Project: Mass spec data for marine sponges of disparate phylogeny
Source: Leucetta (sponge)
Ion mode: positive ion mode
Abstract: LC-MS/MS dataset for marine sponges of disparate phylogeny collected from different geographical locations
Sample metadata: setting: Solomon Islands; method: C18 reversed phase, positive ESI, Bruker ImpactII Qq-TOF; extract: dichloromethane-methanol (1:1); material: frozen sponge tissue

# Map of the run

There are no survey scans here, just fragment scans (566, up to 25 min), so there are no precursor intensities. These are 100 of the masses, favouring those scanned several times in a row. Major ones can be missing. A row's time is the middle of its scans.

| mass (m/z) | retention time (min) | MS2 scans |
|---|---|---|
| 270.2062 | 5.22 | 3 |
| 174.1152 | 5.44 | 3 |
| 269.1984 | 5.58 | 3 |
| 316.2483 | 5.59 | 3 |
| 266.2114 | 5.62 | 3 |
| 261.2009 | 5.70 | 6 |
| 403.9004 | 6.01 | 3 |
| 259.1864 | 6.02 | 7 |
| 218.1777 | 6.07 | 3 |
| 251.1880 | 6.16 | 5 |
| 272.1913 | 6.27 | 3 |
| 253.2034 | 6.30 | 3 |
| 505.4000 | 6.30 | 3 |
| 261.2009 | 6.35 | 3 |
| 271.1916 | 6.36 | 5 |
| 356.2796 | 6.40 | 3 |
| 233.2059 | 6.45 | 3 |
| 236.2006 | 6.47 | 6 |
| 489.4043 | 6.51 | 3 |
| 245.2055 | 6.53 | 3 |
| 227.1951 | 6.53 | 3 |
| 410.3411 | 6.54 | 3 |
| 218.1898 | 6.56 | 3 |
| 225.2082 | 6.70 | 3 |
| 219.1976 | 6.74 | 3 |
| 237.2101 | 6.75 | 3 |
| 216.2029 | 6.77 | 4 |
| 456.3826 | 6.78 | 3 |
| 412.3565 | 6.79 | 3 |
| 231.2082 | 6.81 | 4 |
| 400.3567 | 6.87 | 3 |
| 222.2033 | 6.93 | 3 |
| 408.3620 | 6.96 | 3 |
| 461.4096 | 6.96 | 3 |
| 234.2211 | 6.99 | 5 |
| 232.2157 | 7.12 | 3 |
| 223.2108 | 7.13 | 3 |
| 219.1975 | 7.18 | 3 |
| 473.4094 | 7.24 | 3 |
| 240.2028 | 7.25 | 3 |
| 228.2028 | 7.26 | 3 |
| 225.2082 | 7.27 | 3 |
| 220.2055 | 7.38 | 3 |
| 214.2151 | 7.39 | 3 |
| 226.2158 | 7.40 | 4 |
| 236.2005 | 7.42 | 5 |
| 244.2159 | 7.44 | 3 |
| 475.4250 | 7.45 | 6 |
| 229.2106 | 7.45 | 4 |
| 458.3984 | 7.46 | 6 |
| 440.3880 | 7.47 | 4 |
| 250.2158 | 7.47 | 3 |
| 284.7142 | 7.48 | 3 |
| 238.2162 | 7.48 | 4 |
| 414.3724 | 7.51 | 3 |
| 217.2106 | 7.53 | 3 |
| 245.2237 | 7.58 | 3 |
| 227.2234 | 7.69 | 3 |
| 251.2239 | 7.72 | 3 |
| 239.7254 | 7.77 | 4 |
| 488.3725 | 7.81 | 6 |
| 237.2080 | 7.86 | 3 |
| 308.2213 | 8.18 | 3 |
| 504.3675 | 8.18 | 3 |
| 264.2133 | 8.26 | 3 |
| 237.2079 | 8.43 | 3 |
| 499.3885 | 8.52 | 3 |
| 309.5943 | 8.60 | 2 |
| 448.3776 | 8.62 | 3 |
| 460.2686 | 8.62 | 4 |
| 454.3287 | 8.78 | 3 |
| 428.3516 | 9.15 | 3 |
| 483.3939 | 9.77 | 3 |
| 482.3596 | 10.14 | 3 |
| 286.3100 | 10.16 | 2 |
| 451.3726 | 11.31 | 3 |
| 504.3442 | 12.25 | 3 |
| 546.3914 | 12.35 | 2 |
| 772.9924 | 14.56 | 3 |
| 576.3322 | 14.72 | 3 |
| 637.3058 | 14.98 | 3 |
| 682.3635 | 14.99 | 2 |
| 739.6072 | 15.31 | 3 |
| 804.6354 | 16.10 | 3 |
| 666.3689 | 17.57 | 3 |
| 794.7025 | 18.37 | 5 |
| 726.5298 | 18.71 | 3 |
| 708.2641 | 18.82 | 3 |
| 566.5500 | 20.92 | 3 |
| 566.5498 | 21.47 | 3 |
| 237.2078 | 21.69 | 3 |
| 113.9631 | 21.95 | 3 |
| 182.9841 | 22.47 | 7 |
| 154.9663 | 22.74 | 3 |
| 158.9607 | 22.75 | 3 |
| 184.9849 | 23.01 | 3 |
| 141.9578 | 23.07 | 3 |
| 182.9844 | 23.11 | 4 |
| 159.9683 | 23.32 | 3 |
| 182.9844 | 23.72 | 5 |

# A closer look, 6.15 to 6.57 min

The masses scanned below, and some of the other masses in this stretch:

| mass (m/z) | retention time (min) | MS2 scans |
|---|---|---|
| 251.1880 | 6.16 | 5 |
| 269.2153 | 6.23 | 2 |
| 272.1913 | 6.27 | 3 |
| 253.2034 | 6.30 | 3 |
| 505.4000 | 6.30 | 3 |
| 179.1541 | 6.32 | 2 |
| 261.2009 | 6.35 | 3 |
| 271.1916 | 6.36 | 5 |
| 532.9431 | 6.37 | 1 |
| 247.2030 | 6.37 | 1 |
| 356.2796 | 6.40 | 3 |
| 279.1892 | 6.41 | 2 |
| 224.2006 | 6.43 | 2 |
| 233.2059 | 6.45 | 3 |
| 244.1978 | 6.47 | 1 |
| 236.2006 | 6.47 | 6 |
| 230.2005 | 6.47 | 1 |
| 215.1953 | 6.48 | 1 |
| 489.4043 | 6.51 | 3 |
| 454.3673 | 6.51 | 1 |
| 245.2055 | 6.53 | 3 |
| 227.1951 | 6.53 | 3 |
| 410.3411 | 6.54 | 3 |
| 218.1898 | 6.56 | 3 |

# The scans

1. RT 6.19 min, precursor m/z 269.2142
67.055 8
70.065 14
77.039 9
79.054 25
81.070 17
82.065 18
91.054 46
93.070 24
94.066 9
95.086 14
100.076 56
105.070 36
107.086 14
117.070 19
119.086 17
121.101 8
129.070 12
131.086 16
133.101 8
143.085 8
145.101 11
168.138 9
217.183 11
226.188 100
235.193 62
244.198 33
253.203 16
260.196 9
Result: Small ions: 67.055 C5H7+.

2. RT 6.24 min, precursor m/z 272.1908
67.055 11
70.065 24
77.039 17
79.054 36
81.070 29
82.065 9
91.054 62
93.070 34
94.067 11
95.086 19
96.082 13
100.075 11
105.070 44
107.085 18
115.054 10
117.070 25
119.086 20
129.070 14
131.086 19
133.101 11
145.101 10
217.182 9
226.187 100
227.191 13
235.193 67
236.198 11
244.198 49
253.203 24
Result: Small ions: 107.085 C8H11+, 96.082 C6H10N+, 95.086 C7H11+, 93.070 C7H9+, 82.065 C5H8N+, 81.070 C6H9+, 79.054 C6H7+, 70.065 C4H8N+, 67.055 C5H7+. Often a marker: 70.065 (proline immonium); isomers are possible.

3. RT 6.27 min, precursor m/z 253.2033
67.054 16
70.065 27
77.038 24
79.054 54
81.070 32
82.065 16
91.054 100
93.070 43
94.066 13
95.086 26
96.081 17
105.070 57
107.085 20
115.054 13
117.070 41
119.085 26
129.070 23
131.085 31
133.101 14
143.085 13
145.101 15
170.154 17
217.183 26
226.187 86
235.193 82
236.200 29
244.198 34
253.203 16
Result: Mass differences fit H2O to 235.193, 2 H2O to 217.183. Small ions: 96.081 C6H10N+, 94.066 C6H8N+, 82.065 C5H8N+, 70.065 C4H8N+. Often a marker: 70.065 (proline immonium); isomers are possible.

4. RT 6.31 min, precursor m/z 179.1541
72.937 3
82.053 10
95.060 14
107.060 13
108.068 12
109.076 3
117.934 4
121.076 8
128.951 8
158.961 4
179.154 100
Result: Ion C11H19N2+, likely [M+H]+ of C11H18N2; structure open.
Assigned peaks: m/z 179.154 C11H19N2+ precursor; m/z 121.076 C7H9N2+ (loss of C4H10); m/z 109.076 C6H9N2+ (loss of C5H10); m/z 107.060 C6H7N2+ (loss of C5H12); m/z 95.060 C5H7N2+ (loss of C6H12)
Ranked candidates for C11H18N2 [M+H]+: 2-heptylpyrazine, CCCCCCCc1cnccn1, p=0.05; 2-[(E)-oct-1-enyl]-1H-imidazole, CCCCCCC=Cc1ncc[nH]1, p=0.05; something else, p=0.90

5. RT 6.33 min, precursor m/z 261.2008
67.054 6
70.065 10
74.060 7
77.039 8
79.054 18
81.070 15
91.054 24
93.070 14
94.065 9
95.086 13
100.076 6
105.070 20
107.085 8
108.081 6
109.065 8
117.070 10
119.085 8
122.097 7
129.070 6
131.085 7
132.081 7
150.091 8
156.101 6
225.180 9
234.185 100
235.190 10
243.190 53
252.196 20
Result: Mass differences fit H2O to 243.190. Small ions: 74.060 C3H8NO+, 70.065 C4H8N+.

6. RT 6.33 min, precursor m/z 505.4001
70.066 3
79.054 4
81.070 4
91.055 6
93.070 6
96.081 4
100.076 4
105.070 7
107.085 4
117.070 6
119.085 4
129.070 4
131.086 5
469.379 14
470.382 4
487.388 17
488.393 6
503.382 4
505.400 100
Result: Ion formula probably C30H53N2O4+.
Assigned peaks: m/z 505.400 C30H53N2O4+ precursor; m/z 487.388 C30H51N2O3+ (loss of H2O); m/z 469.379 C30H49N2O2+ (loss of 2 H2O); m/z 131.086 C10H11+; m/z 129.070 C10H9+; m/z 119.085 C9H11+; m/z 117.070 C9H9+; m/z 107.085 C8H11+; m/z 105.070 C8H9+; m/z 100.076 C5H10NO+; m/z 96.081 C6H10N+; m/z 93.070 C7H9+; m/z 91.055 C7H7+; m/z 81.070 C6H9+; m/z 79.054 C6H7+; m/z 70.066 C4H8N+

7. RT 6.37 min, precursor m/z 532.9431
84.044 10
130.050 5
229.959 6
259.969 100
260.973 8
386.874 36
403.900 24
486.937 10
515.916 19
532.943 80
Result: Mass differences fit NH3 to 515.916, CH2O2 to 486.937, C5H7NO3 to 403.900. Small ions: 130.050 C5H8NO3+, 84.044 C4H6NO+.

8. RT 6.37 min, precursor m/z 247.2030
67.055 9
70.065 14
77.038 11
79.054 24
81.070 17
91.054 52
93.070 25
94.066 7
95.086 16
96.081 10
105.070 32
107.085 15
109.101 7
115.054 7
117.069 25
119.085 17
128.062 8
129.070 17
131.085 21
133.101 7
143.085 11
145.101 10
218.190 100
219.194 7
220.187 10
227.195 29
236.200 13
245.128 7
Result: Small ions: 95.086 C7H11+, 81.070 C6H9+, 70.065 C4H8N+, 67.055 C5H7+.

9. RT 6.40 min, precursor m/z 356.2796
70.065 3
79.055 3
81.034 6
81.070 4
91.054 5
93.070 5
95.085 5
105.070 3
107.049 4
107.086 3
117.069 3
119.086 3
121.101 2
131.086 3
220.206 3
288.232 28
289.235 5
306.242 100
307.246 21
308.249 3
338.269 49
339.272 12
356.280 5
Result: Ion C20H38NO4+, likely [M+H]+ of C20H37NO4; structure open.
Assigned peaks: m/z 356.280 C20H38NO4+ precursor; m/z 338.269 C20H36NO3+ (loss of H2O); m/z 306.242 C19H32NO2+; m/z 288.232 C19H30NO+; m/z 107.049 C7H7O+; m/z 95.085 C7H11+; m/z 93.070 C7H9+; m/z 91.054 C7H7+; m/z 81.034 C5H5O+

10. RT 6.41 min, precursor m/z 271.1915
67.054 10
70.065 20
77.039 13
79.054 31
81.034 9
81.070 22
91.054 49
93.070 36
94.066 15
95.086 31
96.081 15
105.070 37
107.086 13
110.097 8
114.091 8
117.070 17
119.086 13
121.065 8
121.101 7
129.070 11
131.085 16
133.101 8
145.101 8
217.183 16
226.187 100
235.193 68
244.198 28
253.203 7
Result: Small ions: 121.101 C9H13+, 110.097 C7H12N+, 107.086 C8H11+, 96.081 C6H10N+, 95.086 C7H11+, 94.066 C6H8N+, 93.070 C7H9+, 81.070 C6H9+, 79.054 C6H7+, 70.065 C4H8N+, 67.054 C5H7+. Often a marker: 70.065 (proline immonium); isomers are possible.

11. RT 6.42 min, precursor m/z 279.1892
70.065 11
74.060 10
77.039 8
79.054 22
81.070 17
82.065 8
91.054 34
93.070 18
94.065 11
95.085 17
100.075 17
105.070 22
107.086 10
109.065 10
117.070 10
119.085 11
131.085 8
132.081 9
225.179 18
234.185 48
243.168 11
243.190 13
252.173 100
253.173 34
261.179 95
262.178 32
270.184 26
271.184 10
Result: Mass differences fit H2O to 261.179, 2 H2O to 243.168. Small ions: 132.081 C9H10N+, 119.085 C9H11+, 117.070 C9H9+, 107.086 C8H11+, 105.070 C8H9+, 95.085 C7H11+, 94.065 C6H8N+, 93.070 C7H9+, 91.054 C7H7+, 82.065 C5H8N+, 81.070 C6H9+, 79.054 C6H7+, 77.039 C6H5+, 74.060 C3H8NO+, 70.065 C4H8N+. Often a marker: 91.054 (benzyl or tropylium); isomers are possible.

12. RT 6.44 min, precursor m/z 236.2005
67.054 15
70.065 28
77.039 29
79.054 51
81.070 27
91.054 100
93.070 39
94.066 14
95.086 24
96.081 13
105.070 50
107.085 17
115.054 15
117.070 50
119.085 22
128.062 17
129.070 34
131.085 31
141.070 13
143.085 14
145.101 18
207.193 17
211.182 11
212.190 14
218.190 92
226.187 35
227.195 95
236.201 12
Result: Ion formula C15H26NO+; adduct and structure open.
Assigned peaks: m/z 236.201 C15H26NO+ precursor; m/z 218.190 C15H24N+ (loss of H2O); m/z 129.070 C10H9+; m/z 119.085 C9H11+ (loss of C6H15NO); m/z 117.070 C9H9+; m/z 115.054 C9H7+; m/z 107.085 C8H11+ (loss of C7H15NO); m/z 105.070 C8H9+ (loss of C7H17NO); m/z 96.081 C6H10N+ (loss of C9H16O); m/z 95.086 C7H11+ (loss of C8H15NO); m/z 94.066 C6H8N+ (loss of C9H18O); m/z 93.070 C7H9+ (loss of C8H17NO); m/z 91.054 C7H7+ (loss of C8H19NO); m/z 81.070 C6H9+ (loss of C9H17NO); m/z 79.054 C6H7+ (loss of C9H19NO); m/z 77.039 C6H5+ (loss of C9H21NO); m/z 70.065 C4H8N+ (loss of C11H18O); m/z 67.054 C5H7+ (loss of C10H19NO)

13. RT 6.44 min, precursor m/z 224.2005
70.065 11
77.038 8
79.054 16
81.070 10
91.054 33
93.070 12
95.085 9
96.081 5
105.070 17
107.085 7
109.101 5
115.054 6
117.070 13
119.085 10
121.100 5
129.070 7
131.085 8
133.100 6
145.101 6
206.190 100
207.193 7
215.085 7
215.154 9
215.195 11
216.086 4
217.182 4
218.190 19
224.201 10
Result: Ion formula C14H26NO+; adduct and structure open.
Assigned peaks: m/z 224.201 C14H26NO+ precursor; m/z 206.190 C14H24N+ (loss of H2O); m/z 121.100 C9H13+ (loss of C5H13NO); m/z 119.085 C9H11+; m/z 117.070 C9H9+; m/z 109.101 C8H13+ (loss of C6H13NO); m/z 107.085 C8H11+ (loss of C6H15NO); m/z 105.070 C8H9+; m/z 96.081 C6H10N+ (loss of C8H16O); m/z 95.085 C7H11+ (loss of C7H15NO); m/z 93.070 C7H9+ (loss of C7H17NO); m/z 91.054 C7H7+; m/z 81.070 C6H9+ (loss of C8H17NO); m/z 79.054 C6H7+ (loss of C8H19NO); m/z 77.038 C6H5+; m/z 70.065 C4H8N+ (loss of C10H18O)

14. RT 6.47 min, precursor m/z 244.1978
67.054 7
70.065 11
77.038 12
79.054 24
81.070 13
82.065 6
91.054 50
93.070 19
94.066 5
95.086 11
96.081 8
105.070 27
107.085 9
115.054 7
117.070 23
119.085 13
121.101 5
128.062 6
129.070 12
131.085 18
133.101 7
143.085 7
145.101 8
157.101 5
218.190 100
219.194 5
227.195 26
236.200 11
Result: No annotation.

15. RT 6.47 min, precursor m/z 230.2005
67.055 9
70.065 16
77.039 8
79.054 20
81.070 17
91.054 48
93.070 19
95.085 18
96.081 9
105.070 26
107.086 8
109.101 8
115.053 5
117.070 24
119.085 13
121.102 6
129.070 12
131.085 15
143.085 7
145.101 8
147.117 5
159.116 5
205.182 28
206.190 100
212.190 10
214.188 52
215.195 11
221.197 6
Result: Unassigned.

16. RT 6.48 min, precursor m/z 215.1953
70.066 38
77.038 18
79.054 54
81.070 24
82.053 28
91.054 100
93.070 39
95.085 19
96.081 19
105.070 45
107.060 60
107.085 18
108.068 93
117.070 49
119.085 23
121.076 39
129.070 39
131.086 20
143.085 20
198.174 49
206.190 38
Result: Not annotated.

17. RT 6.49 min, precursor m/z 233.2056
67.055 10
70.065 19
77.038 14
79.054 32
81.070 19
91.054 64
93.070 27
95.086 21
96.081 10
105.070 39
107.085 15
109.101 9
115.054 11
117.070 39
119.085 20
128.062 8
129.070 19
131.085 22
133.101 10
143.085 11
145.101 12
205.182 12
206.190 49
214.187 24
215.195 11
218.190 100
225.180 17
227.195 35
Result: Mass differences fit H2O to 215.195.

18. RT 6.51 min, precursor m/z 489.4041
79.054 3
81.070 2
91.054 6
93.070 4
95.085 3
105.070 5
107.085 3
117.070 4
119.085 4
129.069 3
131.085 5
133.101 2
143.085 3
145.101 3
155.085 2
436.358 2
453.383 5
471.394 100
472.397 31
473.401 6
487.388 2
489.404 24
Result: Tentatively 2,29-diaminotriaconta-5,9,11,14,17,20-hexaene-3,8,28-triol, CC(N)C(O)CC=CCC(O)C=CC=CCC=CCC=CCC=CCCCCCCC(O)C(C)N or a related isomer (C30H52N2O3, [M+H]+).
Assigned peaks: m/z 489.404 C30H53N2O3+ precursor; m/z 471.394 C30H51N2O2+ (loss of H2O); m/z 453.383 C30H49N2O+ (loss of 2 H2O); m/z 131.085 C10H11+; m/z 117.070 C9H9+; m/z 105.070 C8H9+; m/z 93.070 C7H9+; m/z 91.054 C7H7+
Ranked candidates for C30H52N2O3 [M+H]+: 2,29-diaminotriaconta-5,9,11,14,17,20-hexaene-3,8,28-triol, CC(N)C(O)CC=CCC(O)C=CC=CCC=CCC=CCC=CCCCCCCC(O)C(C)N, p=0.28; 2,29-diaminotriaconta-4,8,11,14,17,20-hexaene-3,7,28-triol, CC(N)C(O)C=CCC(O)C=CCC=CCC=CCC=CCC=CCCCCCCC(O)C(C)N, p=0.11; CCCCCCC=CCCCC(CNC)C(CCN)C(CCc1ccccc1)C(C(=O)O)C(C)O, p=0.03; something else, p=0.58

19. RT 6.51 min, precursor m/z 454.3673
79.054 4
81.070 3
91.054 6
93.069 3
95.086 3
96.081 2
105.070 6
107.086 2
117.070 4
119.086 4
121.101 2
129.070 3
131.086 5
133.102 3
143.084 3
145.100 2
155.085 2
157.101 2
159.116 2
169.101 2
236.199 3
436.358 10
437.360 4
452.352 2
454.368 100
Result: Ion formula C30H48NO2+; adduct and structure open.
Assigned peaks: m/z 454.368 C30H48NO2+ precursor; m/z 436.358 C30H46NO+ (loss of H2O); m/z 236.199 C15H26NO+; m/z 169.101 C13H13+; m/z 159.116 C12H15+; m/z 157.101 C12H13+; m/z 155.085 C12H11+; m/z 145.100 C11H13+; m/z 143.084 C11H11+; m/z 133.102 C10H13+; m/z 131.086 C10H11+; m/z 129.070 C10H9+; m/z 121.101 C9H13+; m/z 119.086 C9H11+; m/z 117.070 C9H9+; m/z 107.086 C8H11+; m/z 105.070 C8H9+; m/z 96.081 C6H10N+; m/z 95.086 C7H11+; m/z 93.069 C7H9+; m/z 91.054 C7H7+; m/z 81.070 C6H9+; m/z 79.054 C6H7+

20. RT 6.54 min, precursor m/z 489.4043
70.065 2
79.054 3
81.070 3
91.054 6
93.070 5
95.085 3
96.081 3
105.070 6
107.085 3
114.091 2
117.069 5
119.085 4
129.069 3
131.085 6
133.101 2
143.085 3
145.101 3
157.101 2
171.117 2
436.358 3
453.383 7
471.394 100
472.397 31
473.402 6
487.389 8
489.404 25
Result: Tentatively 2,29-diaminotriaconta-5,9,11,14,17,20-hexaene-3,8,28-triol, CC(N)C(O)CC=CCC(O)C=CC=CCC=CCC=CCC=CCCCCCCC(O)C(C)N or a related isomer (C30H52N2O3, [M+H]+).
Assigned peaks: m/z 489.404 C30H53N2O3+ precursor; m/z 471.394 C30H51N2O2+ (loss of H2O); m/z 453.383 C30H49N2O+ (loss of 2 H2O); m/z 131.085 C10H11+; m/z 117.069 C9H9+; m/z 105.070 C8H9+; m/z 93.070 C7H9+; m/z 91.054 C7H7+
Ranked candidates for C30H52N2O3 [M+H]+: 2,29-diaminotriaconta-5,9,11,14,17,20-hexaene-3,8,28-triol, CC(N)C(O)CC=CCC(O)C=CC=CCC=CCC=CCC=CCCCCCCC(O)C(C)N, p=0.28; 2,29-diaminotriaconta-4,8,11,14,17,20-hexaene-3,7,28-triol, CC(N)C(O)C=CCC(O)C=CCC=CCC=CCC=CCC=CCCCCCCC(O)C(C)N, p=0.11; CCCCCCC=CCCCC(CNC)C(CCN)C(CCc1ccccc1)C(C(=O)O)C(C)O, p=0.03; something else, p=0.58

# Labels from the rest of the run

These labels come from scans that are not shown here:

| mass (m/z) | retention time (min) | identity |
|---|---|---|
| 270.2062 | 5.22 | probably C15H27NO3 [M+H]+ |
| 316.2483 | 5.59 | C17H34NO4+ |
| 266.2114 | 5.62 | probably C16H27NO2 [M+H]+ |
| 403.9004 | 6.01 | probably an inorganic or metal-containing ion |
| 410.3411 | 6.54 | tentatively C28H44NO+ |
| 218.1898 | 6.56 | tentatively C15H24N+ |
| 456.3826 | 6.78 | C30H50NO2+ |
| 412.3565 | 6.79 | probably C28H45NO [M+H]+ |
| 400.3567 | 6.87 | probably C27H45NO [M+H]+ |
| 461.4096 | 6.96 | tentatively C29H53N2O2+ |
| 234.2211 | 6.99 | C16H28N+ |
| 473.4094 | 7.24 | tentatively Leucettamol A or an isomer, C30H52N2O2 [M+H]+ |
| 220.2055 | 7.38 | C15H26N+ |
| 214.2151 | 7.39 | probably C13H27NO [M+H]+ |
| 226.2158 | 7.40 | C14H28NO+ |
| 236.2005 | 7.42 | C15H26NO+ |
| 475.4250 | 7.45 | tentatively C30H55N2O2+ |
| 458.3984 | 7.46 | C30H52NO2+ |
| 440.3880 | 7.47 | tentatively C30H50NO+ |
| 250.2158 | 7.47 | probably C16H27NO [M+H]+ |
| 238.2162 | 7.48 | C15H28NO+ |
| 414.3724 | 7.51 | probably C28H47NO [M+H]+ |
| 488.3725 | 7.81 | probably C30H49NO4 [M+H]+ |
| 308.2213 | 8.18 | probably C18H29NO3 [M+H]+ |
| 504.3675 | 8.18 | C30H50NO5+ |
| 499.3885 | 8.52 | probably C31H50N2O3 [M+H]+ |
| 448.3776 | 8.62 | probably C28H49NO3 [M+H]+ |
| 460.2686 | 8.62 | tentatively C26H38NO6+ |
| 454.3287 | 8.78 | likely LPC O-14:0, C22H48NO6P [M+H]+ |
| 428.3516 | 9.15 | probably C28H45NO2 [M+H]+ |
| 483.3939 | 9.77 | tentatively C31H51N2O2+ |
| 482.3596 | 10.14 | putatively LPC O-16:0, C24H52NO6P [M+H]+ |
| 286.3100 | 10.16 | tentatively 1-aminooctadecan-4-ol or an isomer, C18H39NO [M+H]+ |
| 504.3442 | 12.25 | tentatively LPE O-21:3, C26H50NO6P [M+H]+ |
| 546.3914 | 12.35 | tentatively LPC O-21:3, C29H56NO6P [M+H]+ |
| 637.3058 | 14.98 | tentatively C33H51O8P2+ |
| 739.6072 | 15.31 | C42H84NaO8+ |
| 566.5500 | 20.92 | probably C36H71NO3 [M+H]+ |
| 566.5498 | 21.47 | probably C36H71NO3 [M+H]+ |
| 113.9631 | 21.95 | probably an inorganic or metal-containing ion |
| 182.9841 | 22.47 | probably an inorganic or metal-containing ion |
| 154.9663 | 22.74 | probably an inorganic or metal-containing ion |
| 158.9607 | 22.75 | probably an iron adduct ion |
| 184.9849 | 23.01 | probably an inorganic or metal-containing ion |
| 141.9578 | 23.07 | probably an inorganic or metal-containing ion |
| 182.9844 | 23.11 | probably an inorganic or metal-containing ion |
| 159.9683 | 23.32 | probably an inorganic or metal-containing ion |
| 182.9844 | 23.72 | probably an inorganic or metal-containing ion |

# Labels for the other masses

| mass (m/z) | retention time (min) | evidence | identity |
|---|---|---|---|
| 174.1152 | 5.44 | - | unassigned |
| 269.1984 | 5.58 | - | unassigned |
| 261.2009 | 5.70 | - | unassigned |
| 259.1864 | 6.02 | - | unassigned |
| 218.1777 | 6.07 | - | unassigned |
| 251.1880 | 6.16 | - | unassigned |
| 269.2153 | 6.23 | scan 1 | unassigned |
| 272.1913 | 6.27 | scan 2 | unassigned |
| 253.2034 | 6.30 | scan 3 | unassigned |
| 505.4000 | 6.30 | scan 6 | tentatively C30H53N2O4+ |
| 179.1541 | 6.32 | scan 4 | probably C11H18N2 [M+H]+ |
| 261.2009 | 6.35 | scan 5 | unassigned |
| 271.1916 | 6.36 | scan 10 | unassigned |
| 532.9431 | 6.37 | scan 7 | unassigned |
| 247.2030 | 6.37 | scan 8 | unassigned |
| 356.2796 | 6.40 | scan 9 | probably C20H37NO4 [M+H]+ |
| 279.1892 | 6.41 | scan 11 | unassigned |
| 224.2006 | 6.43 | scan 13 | C14H26NO+ |
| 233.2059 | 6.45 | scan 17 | unassigned |
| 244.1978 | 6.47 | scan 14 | unassigned |
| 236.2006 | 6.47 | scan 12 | C15H26NO+ |
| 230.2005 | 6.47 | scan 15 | unassigned |
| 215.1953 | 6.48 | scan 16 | unassigned |
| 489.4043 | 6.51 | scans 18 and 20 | tentatively 2,29-diaminotriaconta-5,9,11,14,17,20-hexaene-3,8,28-triol or an isomer, C30H52N2O3 [M+H]+ |
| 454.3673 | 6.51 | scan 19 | C30H48NO2+ |
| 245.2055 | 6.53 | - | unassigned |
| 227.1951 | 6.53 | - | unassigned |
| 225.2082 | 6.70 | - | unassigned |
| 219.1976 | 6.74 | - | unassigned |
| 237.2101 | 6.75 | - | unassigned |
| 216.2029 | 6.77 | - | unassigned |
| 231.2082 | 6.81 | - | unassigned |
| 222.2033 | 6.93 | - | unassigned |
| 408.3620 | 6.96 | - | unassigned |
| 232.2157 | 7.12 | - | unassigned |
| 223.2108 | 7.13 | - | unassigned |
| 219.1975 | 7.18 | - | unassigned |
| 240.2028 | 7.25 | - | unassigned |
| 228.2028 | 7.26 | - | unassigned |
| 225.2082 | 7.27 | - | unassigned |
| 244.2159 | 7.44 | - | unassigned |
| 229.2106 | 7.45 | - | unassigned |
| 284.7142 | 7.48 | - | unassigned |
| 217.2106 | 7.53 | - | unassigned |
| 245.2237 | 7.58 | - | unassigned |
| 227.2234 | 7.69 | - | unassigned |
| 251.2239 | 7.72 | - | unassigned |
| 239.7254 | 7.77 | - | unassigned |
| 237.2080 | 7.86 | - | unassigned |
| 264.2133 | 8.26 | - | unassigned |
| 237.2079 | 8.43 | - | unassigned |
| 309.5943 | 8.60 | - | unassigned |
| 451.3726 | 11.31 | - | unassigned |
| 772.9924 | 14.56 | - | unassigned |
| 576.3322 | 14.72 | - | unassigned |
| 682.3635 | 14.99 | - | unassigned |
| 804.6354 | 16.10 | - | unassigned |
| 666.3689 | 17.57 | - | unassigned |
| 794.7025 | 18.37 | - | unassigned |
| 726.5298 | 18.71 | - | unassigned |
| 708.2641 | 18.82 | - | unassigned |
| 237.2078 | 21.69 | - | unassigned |